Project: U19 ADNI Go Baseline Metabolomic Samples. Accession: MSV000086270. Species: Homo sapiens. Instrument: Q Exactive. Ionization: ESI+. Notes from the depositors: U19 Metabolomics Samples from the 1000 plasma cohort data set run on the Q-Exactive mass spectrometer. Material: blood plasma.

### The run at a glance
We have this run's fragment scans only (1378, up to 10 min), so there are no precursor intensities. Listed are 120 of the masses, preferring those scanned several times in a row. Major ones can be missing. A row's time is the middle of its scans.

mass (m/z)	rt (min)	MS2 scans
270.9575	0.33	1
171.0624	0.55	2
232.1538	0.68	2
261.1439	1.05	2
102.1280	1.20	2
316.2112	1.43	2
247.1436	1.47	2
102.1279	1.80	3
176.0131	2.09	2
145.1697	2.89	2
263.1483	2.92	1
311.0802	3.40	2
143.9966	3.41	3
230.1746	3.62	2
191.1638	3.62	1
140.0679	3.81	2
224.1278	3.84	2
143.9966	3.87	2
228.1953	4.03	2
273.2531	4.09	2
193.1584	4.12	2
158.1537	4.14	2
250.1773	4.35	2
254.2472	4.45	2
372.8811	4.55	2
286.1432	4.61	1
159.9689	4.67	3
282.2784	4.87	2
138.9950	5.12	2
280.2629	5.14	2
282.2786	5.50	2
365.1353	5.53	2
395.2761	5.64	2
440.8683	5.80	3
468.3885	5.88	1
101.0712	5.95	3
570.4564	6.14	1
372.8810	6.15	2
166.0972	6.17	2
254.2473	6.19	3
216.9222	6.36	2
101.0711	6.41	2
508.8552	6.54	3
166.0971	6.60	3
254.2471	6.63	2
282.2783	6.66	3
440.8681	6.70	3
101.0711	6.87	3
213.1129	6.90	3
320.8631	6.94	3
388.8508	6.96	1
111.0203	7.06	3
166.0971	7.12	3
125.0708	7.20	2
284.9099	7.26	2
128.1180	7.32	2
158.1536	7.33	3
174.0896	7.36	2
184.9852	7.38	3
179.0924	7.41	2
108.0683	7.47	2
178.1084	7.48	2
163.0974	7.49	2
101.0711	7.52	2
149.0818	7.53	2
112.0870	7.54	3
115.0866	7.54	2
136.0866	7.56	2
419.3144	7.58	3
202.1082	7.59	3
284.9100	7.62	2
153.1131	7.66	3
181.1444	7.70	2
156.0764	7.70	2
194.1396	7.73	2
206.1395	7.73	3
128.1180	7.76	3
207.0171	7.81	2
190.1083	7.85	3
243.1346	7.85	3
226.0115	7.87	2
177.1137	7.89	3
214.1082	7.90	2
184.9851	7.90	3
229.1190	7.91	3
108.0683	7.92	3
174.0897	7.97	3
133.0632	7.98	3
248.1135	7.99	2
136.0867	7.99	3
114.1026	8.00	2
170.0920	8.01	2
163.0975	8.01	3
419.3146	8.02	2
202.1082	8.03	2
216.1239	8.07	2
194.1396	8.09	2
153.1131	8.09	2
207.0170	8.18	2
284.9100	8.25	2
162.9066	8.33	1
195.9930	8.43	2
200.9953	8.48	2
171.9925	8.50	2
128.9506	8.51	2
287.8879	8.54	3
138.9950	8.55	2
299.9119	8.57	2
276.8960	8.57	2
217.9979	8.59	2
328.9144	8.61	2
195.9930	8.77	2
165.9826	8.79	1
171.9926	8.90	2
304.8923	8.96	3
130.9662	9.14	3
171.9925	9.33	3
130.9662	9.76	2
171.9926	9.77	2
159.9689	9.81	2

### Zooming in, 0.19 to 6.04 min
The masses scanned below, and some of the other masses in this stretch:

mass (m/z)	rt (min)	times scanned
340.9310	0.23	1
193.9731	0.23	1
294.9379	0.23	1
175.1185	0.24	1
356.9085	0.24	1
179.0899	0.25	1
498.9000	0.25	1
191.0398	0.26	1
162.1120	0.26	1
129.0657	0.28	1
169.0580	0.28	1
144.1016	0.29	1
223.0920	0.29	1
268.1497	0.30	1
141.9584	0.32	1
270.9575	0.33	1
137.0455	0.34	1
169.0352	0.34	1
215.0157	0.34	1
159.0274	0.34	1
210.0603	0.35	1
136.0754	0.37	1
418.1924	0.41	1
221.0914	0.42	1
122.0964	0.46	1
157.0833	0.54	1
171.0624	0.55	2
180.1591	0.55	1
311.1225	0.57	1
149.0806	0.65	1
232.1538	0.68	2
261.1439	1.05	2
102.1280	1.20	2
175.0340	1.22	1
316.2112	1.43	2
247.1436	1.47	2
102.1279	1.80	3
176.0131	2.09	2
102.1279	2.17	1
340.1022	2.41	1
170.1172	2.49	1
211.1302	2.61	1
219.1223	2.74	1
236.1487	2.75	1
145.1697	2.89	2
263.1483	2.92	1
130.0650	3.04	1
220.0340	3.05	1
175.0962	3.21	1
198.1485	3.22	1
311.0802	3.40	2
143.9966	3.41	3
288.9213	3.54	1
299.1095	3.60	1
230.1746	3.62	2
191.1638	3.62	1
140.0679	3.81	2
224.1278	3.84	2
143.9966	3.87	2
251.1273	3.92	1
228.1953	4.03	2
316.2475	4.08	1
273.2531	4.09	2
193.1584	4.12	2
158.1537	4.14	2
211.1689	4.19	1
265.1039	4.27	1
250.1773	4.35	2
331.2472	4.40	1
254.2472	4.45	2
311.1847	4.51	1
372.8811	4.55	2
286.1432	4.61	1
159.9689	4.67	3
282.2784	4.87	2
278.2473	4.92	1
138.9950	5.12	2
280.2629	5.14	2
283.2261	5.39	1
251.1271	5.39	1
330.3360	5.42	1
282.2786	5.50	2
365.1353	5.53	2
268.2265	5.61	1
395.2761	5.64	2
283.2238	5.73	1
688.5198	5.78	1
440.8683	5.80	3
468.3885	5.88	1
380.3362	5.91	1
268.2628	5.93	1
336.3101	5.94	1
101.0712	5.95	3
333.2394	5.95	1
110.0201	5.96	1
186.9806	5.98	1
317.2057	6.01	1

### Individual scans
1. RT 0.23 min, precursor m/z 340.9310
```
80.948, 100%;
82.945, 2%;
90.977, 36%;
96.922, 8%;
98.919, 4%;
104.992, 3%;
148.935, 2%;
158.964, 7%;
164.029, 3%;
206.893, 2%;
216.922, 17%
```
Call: Likely inorganic or metal-containing ion. Confidence 0.80.

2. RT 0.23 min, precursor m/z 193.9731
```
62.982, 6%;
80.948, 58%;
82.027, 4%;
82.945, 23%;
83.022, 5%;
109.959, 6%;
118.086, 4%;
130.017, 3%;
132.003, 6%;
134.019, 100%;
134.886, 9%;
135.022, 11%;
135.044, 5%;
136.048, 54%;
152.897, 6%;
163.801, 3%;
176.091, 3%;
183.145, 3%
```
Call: Likely inorganic or metal-containing ion. A better scan would help confirm this. Confidence 0.78.

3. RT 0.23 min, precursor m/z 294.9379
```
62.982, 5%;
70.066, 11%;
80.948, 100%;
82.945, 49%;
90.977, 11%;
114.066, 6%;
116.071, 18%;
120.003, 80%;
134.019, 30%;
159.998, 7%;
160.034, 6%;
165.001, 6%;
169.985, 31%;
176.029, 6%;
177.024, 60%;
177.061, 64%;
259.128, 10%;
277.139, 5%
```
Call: Likely salt cluster ion. A better scan would help confirm this. Confidence 0.78.

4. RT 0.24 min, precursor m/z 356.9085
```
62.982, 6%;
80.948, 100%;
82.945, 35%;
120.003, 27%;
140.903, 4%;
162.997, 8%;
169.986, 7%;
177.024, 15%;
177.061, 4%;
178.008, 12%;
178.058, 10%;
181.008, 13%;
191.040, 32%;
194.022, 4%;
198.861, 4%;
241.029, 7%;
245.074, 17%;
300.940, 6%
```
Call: Likely inorganic or metal-containing ion. A better scan would help confirm this. Confidence 0.78.

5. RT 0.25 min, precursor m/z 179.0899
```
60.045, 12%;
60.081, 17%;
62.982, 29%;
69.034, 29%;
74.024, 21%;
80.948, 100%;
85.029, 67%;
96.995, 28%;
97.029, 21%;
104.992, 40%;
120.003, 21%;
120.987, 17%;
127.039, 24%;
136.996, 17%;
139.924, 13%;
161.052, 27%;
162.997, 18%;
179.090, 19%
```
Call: Unassigned.

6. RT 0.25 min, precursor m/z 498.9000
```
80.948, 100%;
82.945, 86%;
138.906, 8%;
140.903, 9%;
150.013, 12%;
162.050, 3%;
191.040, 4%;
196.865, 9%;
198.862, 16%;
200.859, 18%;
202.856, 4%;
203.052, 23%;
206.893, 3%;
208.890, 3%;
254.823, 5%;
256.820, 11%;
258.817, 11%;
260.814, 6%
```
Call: Likely salt cluster ion. Confidence 0.80.

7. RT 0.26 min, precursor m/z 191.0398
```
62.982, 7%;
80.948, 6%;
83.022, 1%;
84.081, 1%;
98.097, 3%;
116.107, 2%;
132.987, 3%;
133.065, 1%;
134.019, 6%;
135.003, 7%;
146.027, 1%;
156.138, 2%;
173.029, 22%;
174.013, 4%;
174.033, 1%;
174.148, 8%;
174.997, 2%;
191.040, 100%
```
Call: Mass differences fit NH3 to 174.013, H2O to 173.029.

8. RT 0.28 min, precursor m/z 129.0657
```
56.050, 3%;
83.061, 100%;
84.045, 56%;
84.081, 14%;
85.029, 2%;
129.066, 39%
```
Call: The ion is C5H9N2O2+. Confidence 1.00. Likely class: Carboxylic acids and derivatives.
Fragment ions: m/z 83.061 C4H7N2+; m/z 84.045 C4H6NO+; m/z 129.066 precursor

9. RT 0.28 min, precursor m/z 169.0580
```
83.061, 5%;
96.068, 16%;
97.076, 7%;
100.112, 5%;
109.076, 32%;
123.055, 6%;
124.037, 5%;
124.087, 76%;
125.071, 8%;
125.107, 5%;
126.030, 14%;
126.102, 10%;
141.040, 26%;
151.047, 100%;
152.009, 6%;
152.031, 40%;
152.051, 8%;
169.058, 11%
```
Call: Best structure, with high confidence: Glutamine, NC(=O)CCC(N)C(=O)O (C5H10N2O3, [M+Na]+). Confidence 0.93. Likely class: Carboxylic acids and derivatives.
Ranked candidates for C5H10N2O3 [M+Na]+: 0.93 Glutamine, NC(=O)CCC(N)C(=O)O; 0.07 something else
Fragment ions: m/z 83.061 C4H7N2+; m/z 124.037 C4H7NNaO2+; m/z 151.047 C5H8N2NaO2+; m/z 152.031 C5H7NNaO3+; m/z 169.058 precursor

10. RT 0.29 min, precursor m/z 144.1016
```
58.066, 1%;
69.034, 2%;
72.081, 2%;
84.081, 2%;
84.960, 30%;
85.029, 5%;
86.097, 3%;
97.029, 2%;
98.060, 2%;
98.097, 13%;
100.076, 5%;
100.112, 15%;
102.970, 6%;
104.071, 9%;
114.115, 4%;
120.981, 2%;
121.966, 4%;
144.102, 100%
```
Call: The ion is C7H14NO2+. Confidence 1.00. Likely class: Carboxylic acids and derivatives.
Fragment ions: m/z 58.066 C3H8N+; m/z 69.034 C4H5O+; m/z 72.081 C4H10N+; m/z 84.081 C5H10N+; m/z 85.029 C4H5O2+; m/z 86.097 C5H12N+; m/z 98.060 C5H8NO+; m/z 98.097 C6H12N+; m/z 100.076 C5H10NO+; m/z 100.112 C6H14N+; m/z 104.071 C4H10NO2+; m/z 144.102 precursor

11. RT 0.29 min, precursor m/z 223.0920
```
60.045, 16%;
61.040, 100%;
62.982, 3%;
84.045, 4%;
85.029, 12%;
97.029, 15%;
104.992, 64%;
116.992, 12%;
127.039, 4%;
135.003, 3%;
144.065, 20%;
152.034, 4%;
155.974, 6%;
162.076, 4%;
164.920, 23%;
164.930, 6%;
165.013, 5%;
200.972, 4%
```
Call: C7H15N2O6+; most likely C7H14N2O6 as [M+H]+. No structure assigned. Confidence 0.99. Likely class: Organooxygen compounds.
Ranked candidates for C7H14N2O6 [M+H]+: 0.49 NC(=O)NC1OC(CO)C(O)C(O)C1O; 0.51 something else
Fragment ions: m/z 60.045 C2H6NO+; m/z 85.029 C4H5O2+; m/z 97.029 C5H5O2+; m/z 116.992 C2HN2O4+; m/z 144.065 C6H10NO3+; m/z 152.034 C7H6NO3+; m/z 165.013 C3H5N2O6+

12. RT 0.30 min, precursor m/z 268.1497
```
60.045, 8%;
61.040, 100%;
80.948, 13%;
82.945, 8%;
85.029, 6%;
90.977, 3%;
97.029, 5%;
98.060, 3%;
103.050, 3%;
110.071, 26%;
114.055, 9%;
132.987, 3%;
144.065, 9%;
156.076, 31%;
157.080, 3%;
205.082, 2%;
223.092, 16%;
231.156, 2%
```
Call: Mass differences fit C2H7N to 223.092. Low-mass fragments fit 144.065 C6H10NO3+, 110.071 C5H8N3+.

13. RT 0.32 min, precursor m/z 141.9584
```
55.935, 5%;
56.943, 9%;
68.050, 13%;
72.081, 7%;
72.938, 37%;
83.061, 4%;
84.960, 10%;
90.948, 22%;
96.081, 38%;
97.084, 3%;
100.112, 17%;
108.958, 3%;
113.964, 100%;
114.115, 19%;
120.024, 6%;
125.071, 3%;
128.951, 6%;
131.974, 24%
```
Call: Likely inorganic or metal-containing ion. Confidence 0.80.

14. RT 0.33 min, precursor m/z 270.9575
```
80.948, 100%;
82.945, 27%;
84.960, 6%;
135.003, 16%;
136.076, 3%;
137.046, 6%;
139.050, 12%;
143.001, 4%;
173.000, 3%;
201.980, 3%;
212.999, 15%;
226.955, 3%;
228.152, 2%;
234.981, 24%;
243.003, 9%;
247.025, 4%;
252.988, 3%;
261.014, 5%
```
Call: Likely inorganic or metal-containing ion. A better scan would help confirm this. Confidence 0.78.

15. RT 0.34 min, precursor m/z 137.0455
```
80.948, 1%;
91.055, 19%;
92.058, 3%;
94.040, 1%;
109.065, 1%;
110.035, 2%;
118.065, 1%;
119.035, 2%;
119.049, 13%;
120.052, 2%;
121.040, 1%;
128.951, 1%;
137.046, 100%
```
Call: The ion is C5H5N4O+.

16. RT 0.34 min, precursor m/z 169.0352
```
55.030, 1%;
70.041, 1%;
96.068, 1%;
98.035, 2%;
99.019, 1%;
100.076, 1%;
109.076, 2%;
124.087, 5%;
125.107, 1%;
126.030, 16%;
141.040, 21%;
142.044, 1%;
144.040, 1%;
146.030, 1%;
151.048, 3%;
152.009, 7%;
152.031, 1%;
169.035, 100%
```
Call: [M+H]+ of C5H4N4O3, probably Uric acid, O=c1[nH]c(=O)c2[nH]c(O)nc2[nH]1. Confidence 0.84. Likely class: Imidazopyrimidines.
Ranked candidates for C5H4N4O3 [M+H]+: 0.84 Uric acid, O=c1[nH]c(=O)c2[nH]c(O)nc2[nH]1; 0.04 2,4-dihydro-1H-pyrazolo[4,3-d]pyrimidine-3,5,7-trione, O=c1[nH]c(=O)c2[nH][nH]c(=O)c2[nH]1; 0.12 something else
Fragment ions: m/z 55.030 C2H3N2+; m/z 98.035 C3H4N3O+; m/z 99.019 C3H3N2O2+; m/z 126.030 C4H4N3O2+; m/z 141.040 C4H5N4O2+; m/z 169.035 precursor

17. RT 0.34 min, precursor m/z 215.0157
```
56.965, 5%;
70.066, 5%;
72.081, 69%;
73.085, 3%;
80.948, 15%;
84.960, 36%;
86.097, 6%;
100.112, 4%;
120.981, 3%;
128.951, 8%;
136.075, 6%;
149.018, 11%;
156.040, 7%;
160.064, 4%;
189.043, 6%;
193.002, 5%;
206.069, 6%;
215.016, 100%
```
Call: Best ion formula, uncertain: C6H8NaO7+. A better scan would help confirm this. Some main peaks are unassigned, so the spectrum may be mixed.

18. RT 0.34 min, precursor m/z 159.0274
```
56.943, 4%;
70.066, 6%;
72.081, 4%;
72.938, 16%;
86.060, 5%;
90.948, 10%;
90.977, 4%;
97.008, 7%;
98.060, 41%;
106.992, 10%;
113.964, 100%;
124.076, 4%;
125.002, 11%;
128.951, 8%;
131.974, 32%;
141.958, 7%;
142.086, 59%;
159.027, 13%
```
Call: Likely inorganic or metal-containing ion. A better scan would help confirm this. Confidence 0.78.

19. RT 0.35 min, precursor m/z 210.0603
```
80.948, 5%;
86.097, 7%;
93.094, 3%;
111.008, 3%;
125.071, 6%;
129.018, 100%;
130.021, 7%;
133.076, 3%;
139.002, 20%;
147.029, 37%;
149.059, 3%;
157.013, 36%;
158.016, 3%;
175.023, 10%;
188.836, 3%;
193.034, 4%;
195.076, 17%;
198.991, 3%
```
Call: Best structure, with high confidence: Citric acid, O=C(O)CC(O)(CC(=O)O)C(=O)O (C6H8O7, [M+NH4]+). Confidence 0.90. Likely class: Carboxylic acids and derivatives.
Ranked candidates for C6H8O7 [M+NH4]+: 0.90 Citric acid, O=C(O)CC(O)(CC(=O)O)C(=O)O; 0.10 something else
Fragment ions: m/z 129.018 C5H5O4+; m/z 147.029 C5H7O5+; m/z 157.013 C6H5O5+; m/z 175.023 C6H7O6+

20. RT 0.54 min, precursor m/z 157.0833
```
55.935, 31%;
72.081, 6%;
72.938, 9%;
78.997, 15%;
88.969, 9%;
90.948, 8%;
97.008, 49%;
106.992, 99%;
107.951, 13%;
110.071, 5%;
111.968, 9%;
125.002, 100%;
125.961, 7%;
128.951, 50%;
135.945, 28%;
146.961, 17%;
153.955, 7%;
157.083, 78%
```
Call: The ion is C6H14NaO3+. Another ion of the same compound would help confirm this. Some main peaks are unassigned, so the spectrum may be mixed.

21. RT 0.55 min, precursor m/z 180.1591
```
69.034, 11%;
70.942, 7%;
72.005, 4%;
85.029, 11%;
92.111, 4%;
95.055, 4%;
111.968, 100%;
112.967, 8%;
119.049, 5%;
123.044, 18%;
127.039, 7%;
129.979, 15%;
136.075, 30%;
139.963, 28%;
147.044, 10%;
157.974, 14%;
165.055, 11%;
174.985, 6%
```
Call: Likely inorganic or metal-containing ion. A better scan would help confirm this. Confidence 0.78.

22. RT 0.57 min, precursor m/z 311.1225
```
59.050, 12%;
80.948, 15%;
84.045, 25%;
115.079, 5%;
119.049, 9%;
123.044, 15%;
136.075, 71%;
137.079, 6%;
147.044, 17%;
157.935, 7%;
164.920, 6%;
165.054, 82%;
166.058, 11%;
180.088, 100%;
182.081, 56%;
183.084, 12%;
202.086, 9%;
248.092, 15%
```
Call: Best structure, with high confidence: Glutamyltyrosine, NC(CCC(=O)NC(Cc1ccc(O)cc1)C(=O)O)C(=O)O (C14H18N2O6, [M+H]+). Confidence 0.91. Likely class: Carboxylic acids and derivatives.
Ranked candidates for C14H18N2O6 [M+H]+: 0.91 Glutamyltyrosine, NC(CCC(=O)NC(Cc1ccc(O)cc1)C(=O)O)C(=O)O; 0.09 something else
Fragment ions: m/z 59.050 C3H7O+; m/z 84.045 C4H6NO+; m/z 119.049 C8H7O+; m/z 123.044 C7H7O2+; m/z 136.075 C8H10NO+ tyrosine immonium; m/z 147.044 C9H7O2+; m/z 165.054 C9H9O3+ from *C(Cc1ccc(O)cc1)C(=O)O; m/z 182.081 C9H12NO3+ from *NC(Cc1ccc(O)cc1)C(=O)O; m/z 202.086 C12H12NO2+; m/z 248.092 C13H14NO4+

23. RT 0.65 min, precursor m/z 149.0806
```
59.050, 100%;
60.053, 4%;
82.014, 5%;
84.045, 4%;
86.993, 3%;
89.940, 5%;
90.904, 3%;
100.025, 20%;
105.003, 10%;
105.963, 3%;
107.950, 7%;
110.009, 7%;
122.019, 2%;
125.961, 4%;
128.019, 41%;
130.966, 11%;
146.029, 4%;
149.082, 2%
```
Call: C6H13O4+; most likely C6H12O4 as [M+H]+. No structure assigned. Confidence 0.97.
Fragment ions: m/z 59.050 C3H7O+; m/z 149.082 precursor

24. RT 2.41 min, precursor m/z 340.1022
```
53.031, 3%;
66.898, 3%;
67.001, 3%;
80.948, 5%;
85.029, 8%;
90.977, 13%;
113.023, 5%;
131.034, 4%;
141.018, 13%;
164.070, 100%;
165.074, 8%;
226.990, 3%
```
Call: C15H18NO8+; most likely C15H17NO8 as [M+H]+. No structure assigned. Confidence 0.96. Likely class: Organooxygen compounds.
Ranked candidates for C15H17NO8 [M+H]+: 0.29 O=C1CCc2cc(OC3OC(C(=O)O)C(O)C(O)C3O)ccc2N1; 0.04 C=CC(=O)Nc1ccc(OC2OC(C(=O)O)C(O)C(O)C2O)cc1; 0.04 5-Hydroxy-6-methoxyindole glucuronide, COc1cc2[nH]ccc2cc1OC1OC(C(=O)O)C(O)C(O)C1O; 0.63 something else
Fragment ions: m/z 85.029 C4H5O2+; m/z 113.023 C5H5O3+; m/z 131.034 C5H7O4+; m/z 141.018 C6H5O4+; m/z 164.070 C9H10NO2+

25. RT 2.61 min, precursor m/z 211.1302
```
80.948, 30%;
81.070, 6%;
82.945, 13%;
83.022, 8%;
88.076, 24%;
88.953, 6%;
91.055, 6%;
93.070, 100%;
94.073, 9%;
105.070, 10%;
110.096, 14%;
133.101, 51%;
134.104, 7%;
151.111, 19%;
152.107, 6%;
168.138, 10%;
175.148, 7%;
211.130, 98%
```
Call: C10H20NaO3+; most likely C10H20O3 as [M+Na]+. No structure assigned. Another ion of the same compound would help confirm this. Confidence 0.92.
Fragment ions: m/z 81.070 C6H9+; m/z 91.055 C7H7+; m/z 93.070 C7H9+; m/z 105.070 C8H9+; m/z 133.101 C10H13+; m/z 151.111 C10H15O+; m/z 211.130 precursor

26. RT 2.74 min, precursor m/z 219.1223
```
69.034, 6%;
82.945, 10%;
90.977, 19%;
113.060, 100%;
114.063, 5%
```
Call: C10H19O5+; most likely C10H18O5 as [M+H]+. No structure assigned. Confidence 0.99.
Ranked candidates for C10H18O5 [M+H]+: 0.08 2-[2-(2-hydroxyethoxy)ethoxy]ethyl 2-methylprop-2-enoate, C=C(C)C(=O)OCCOCCOCCO; 0.03 O=C(OCCOCCOCCO)C1CC1 (in silico); 0.89 something else
Fragment ions: m/z 69.034 C4H5O+; m/z 113.060 C6H9O2+

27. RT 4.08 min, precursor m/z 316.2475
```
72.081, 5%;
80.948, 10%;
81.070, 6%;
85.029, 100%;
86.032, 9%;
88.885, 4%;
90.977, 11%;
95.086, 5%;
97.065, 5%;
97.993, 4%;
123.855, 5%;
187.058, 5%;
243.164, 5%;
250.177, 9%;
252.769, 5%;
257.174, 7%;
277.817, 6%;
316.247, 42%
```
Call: The ion is C17H34NO4+. Confidence 1.00. Likely class: Fatty Acyls.
Fragment ions: m/z 72.081 C4H10N+; m/z 81.070 C6H9+; m/z 85.029 C4H5O2+; m/z 95.086 C7H11+; m/z 97.065 C6H9O+; m/z 257.174 C14H25O4+; m/z 316.247 precursor

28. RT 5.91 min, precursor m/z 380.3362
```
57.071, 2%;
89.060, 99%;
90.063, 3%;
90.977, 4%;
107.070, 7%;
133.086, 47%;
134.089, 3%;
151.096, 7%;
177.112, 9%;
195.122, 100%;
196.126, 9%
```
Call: Tentatively 3,6,9,12-Tetraoxatetracosan-1-ol, CCCCCCCCCCCCOCCOCCOCCOCCO or a related isomer (C20H42O5, [M+NH4]+). Confidence 0.69.
Fragment ions: m/z 107.070 C4H11O3+; m/z 151.096 C6H15O4+; m/z 195.122 C8H19O5+

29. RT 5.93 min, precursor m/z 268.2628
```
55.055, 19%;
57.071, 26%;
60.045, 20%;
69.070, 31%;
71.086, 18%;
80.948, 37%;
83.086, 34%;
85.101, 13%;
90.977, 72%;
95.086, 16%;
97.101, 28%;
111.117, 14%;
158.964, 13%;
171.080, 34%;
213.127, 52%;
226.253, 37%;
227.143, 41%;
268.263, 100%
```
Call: Best ion formula, uncertain: C17H34NO+. A better scan would help confirm this. Confidence 0.78.
Ranked candidates for C17H33NO [M+H]+: 0.27 N-[(E)-pentadec-2-enyl]acetamide, CCCCCCCCCCCCC=CCNC(C)=O; 0.73 something else
Fragment ions: m/z 55.055 C4H7+; m/z 57.071 C4H9+; m/z 60.045 C2H6NO+; m/z 69.070 C5H9+; m/z 71.086 C5H11+; m/z 83.086 C6H11+; m/z 85.101 C6H13+; m/z 95.086 C7H11+; m/z 97.101 C7H13+; m/z 111.117 C8H15+; m/z 226.253 C15H32N+; m/z 268.263 precursor

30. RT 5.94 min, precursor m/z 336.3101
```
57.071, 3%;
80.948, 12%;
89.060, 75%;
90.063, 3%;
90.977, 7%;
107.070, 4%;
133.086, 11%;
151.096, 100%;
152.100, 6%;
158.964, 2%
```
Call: [M+NH4]+ of C18H38O4; probably Triethylene Glycol Monododecyl Ether, CCCCCCCCCCCCOCCOCCOCCO or a near isomer. Confidence 0.78. Likely class: Organooxygen compounds.
Fragment ions: m/z 107.070 C4H11O3+; m/z 151.096 C6H15O4+

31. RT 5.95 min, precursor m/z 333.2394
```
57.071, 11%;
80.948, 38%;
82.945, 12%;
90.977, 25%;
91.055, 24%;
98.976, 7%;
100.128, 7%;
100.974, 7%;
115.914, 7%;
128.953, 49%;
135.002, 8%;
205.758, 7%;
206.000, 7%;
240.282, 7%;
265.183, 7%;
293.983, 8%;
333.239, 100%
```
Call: The ion is C19H34NaO3+. Another ion of the same compound would help confirm this.

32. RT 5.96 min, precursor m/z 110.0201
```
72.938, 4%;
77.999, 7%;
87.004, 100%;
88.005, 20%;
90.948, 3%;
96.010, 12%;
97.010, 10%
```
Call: Likely inorganic or metal-containing ion. A better scan would help confirm this. Confidence 0.89.

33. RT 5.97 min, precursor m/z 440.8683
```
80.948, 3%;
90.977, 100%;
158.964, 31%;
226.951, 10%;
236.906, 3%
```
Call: Likely inorganic or metal-containing ion. Confidence 0.80.

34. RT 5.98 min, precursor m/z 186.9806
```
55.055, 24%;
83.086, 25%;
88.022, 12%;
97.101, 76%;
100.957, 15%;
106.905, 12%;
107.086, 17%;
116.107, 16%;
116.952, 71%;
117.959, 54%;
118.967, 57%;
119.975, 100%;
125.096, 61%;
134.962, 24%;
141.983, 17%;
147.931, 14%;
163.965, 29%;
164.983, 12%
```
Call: Likely inorganic or metal-containing ion. Confidence 0.80.

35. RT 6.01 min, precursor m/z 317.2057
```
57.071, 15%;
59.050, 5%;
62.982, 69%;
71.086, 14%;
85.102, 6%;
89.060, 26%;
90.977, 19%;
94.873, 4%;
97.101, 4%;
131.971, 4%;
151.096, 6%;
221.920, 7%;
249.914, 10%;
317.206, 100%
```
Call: Low-mass fragments fit 151.096 C6H15O4+, 97.101 C7H13+, 89.060 C4H9O2+, 85.102 C6H13+.

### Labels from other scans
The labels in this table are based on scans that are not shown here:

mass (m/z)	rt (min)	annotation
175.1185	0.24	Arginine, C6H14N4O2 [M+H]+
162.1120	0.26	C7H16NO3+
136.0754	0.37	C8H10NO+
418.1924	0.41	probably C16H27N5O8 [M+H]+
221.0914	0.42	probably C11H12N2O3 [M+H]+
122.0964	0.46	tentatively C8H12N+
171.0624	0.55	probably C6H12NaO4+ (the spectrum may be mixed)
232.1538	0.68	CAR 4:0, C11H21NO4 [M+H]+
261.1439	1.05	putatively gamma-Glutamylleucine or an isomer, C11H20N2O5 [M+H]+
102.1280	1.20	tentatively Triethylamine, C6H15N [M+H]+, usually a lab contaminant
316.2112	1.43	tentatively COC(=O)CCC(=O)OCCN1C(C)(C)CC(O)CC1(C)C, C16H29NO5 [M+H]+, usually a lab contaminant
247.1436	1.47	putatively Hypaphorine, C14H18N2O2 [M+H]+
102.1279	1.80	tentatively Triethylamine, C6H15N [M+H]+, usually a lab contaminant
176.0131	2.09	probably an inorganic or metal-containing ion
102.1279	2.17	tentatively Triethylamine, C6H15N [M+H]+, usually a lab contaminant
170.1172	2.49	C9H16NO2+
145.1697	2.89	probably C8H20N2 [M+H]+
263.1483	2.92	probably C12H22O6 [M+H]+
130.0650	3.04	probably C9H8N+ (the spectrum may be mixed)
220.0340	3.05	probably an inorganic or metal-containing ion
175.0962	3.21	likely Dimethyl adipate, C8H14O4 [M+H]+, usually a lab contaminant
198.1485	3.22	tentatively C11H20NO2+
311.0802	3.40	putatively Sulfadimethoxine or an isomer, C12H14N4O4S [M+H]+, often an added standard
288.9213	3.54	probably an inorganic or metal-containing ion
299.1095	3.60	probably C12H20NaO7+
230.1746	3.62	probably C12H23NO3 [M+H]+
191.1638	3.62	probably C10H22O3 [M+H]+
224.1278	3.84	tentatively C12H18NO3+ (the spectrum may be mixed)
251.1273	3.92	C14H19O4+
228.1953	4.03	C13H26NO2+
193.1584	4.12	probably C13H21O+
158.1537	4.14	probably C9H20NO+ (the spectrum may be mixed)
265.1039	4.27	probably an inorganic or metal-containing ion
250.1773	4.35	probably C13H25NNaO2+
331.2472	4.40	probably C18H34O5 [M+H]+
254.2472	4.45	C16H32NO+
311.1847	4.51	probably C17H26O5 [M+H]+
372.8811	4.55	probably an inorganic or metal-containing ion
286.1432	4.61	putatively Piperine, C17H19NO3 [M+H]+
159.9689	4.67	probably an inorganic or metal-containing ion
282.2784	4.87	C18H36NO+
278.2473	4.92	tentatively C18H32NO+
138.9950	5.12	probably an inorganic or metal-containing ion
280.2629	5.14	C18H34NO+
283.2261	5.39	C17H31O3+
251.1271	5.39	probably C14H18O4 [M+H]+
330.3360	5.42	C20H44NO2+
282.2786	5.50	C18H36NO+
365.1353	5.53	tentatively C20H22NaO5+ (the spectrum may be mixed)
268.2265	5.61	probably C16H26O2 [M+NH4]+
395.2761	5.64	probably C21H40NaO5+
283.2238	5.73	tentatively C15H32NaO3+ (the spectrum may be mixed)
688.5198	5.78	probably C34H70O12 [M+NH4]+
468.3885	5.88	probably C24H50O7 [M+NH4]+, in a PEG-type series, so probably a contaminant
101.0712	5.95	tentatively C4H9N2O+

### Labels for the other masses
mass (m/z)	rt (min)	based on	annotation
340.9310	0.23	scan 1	probably an inorganic or metal-containing ion
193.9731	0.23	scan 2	probably an inorganic or metal-containing ion
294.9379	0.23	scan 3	probably a salt cluster ion
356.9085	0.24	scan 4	probably an inorganic or metal-containing ion
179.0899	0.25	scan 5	unknown
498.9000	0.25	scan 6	probably a salt cluster ion
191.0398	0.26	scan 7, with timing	probably [M+2Na-H]+ of the molecule that gives 169.0580 (Glutamine)
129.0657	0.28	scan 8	C5H9N2O2+
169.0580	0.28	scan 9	Glutamine, C5H10N2O3 [M+Na]+
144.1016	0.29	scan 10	C7H14NO2+
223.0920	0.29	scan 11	probably C7H14N2O6 [M+H]+
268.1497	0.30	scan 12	unknown
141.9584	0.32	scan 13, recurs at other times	probably an inorganic or metal-containing ion (perhaps background, or a peak's tail)
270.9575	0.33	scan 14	probably an inorganic or metal-containing ion
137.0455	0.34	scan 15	probably C5H5N4O+
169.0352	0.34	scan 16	likely Uric acid, C5H4N4O3 [M+H]+
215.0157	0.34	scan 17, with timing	probably [M+Na]+ of the molecule that gives 210.0603 (Citric acid)
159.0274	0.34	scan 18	probably an inorganic or metal-containing ion
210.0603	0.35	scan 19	Citric acid, C6H8O7 [M+NH4]+
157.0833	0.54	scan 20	probably C6H14NaO3+ (the spectrum may be mixed)
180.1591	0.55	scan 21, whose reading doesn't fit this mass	unknown
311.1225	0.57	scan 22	Glutamyltyrosine, C14H18N2O6 [M+H]+
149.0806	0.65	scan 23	probably C6H12O4 [M+H]+
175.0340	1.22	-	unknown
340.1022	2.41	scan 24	probably C15H17NO8 [M+H]+
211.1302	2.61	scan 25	probably C10H20O3 [M+Na]+
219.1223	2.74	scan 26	probably C10H18O5 [M+H]+
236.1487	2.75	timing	probably [M+NH4]+ of the molecule that gives 219.1223 (C10H18O5)
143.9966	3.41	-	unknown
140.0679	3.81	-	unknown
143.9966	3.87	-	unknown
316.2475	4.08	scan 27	C17H34NO4+
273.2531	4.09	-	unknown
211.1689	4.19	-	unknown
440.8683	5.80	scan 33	probably an inorganic or metal-containing ion
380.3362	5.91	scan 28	tentatively 3,6,9,12-Tetraoxatetracosan-1-ol or an isomer, C20H42O5 [M+NH4]+, usually a lab contaminant
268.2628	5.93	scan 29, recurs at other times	tentatively C17H34NO+ (perhaps background, or a peak's tail)
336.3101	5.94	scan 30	likely Triethylene Glycol Monododecyl Ether or an isomer, C18H38O4 [M+NH4]+, usually a lab contaminant
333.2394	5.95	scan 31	probably C19H34NaO3+
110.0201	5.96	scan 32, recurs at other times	probably an inorganic or metal-containing ion (perhaps background, or a peak's tail)
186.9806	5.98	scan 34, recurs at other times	probably an inorganic or metal-containing ion (perhaps background, or a peak's tail)
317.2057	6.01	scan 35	unknown

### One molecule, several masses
- At 0.28 min, 2 masses probably come from one molecule, Glutamine (C5H10N2O3): 169.0580 [M+Na]+ and 191.0398 [M+2Na-H]+.
- At 0.35 min, 2 masses probably come from one molecule, Citric acid (C6H8O7): 210.0603 [M+NH4]+ and 215.0157 [M+Na]+.
- At 2.74 min, 2 masses probably come from one molecule, C10H18O5: 219.1223 [M+H]+ and 236.1487 [M+NH4]+.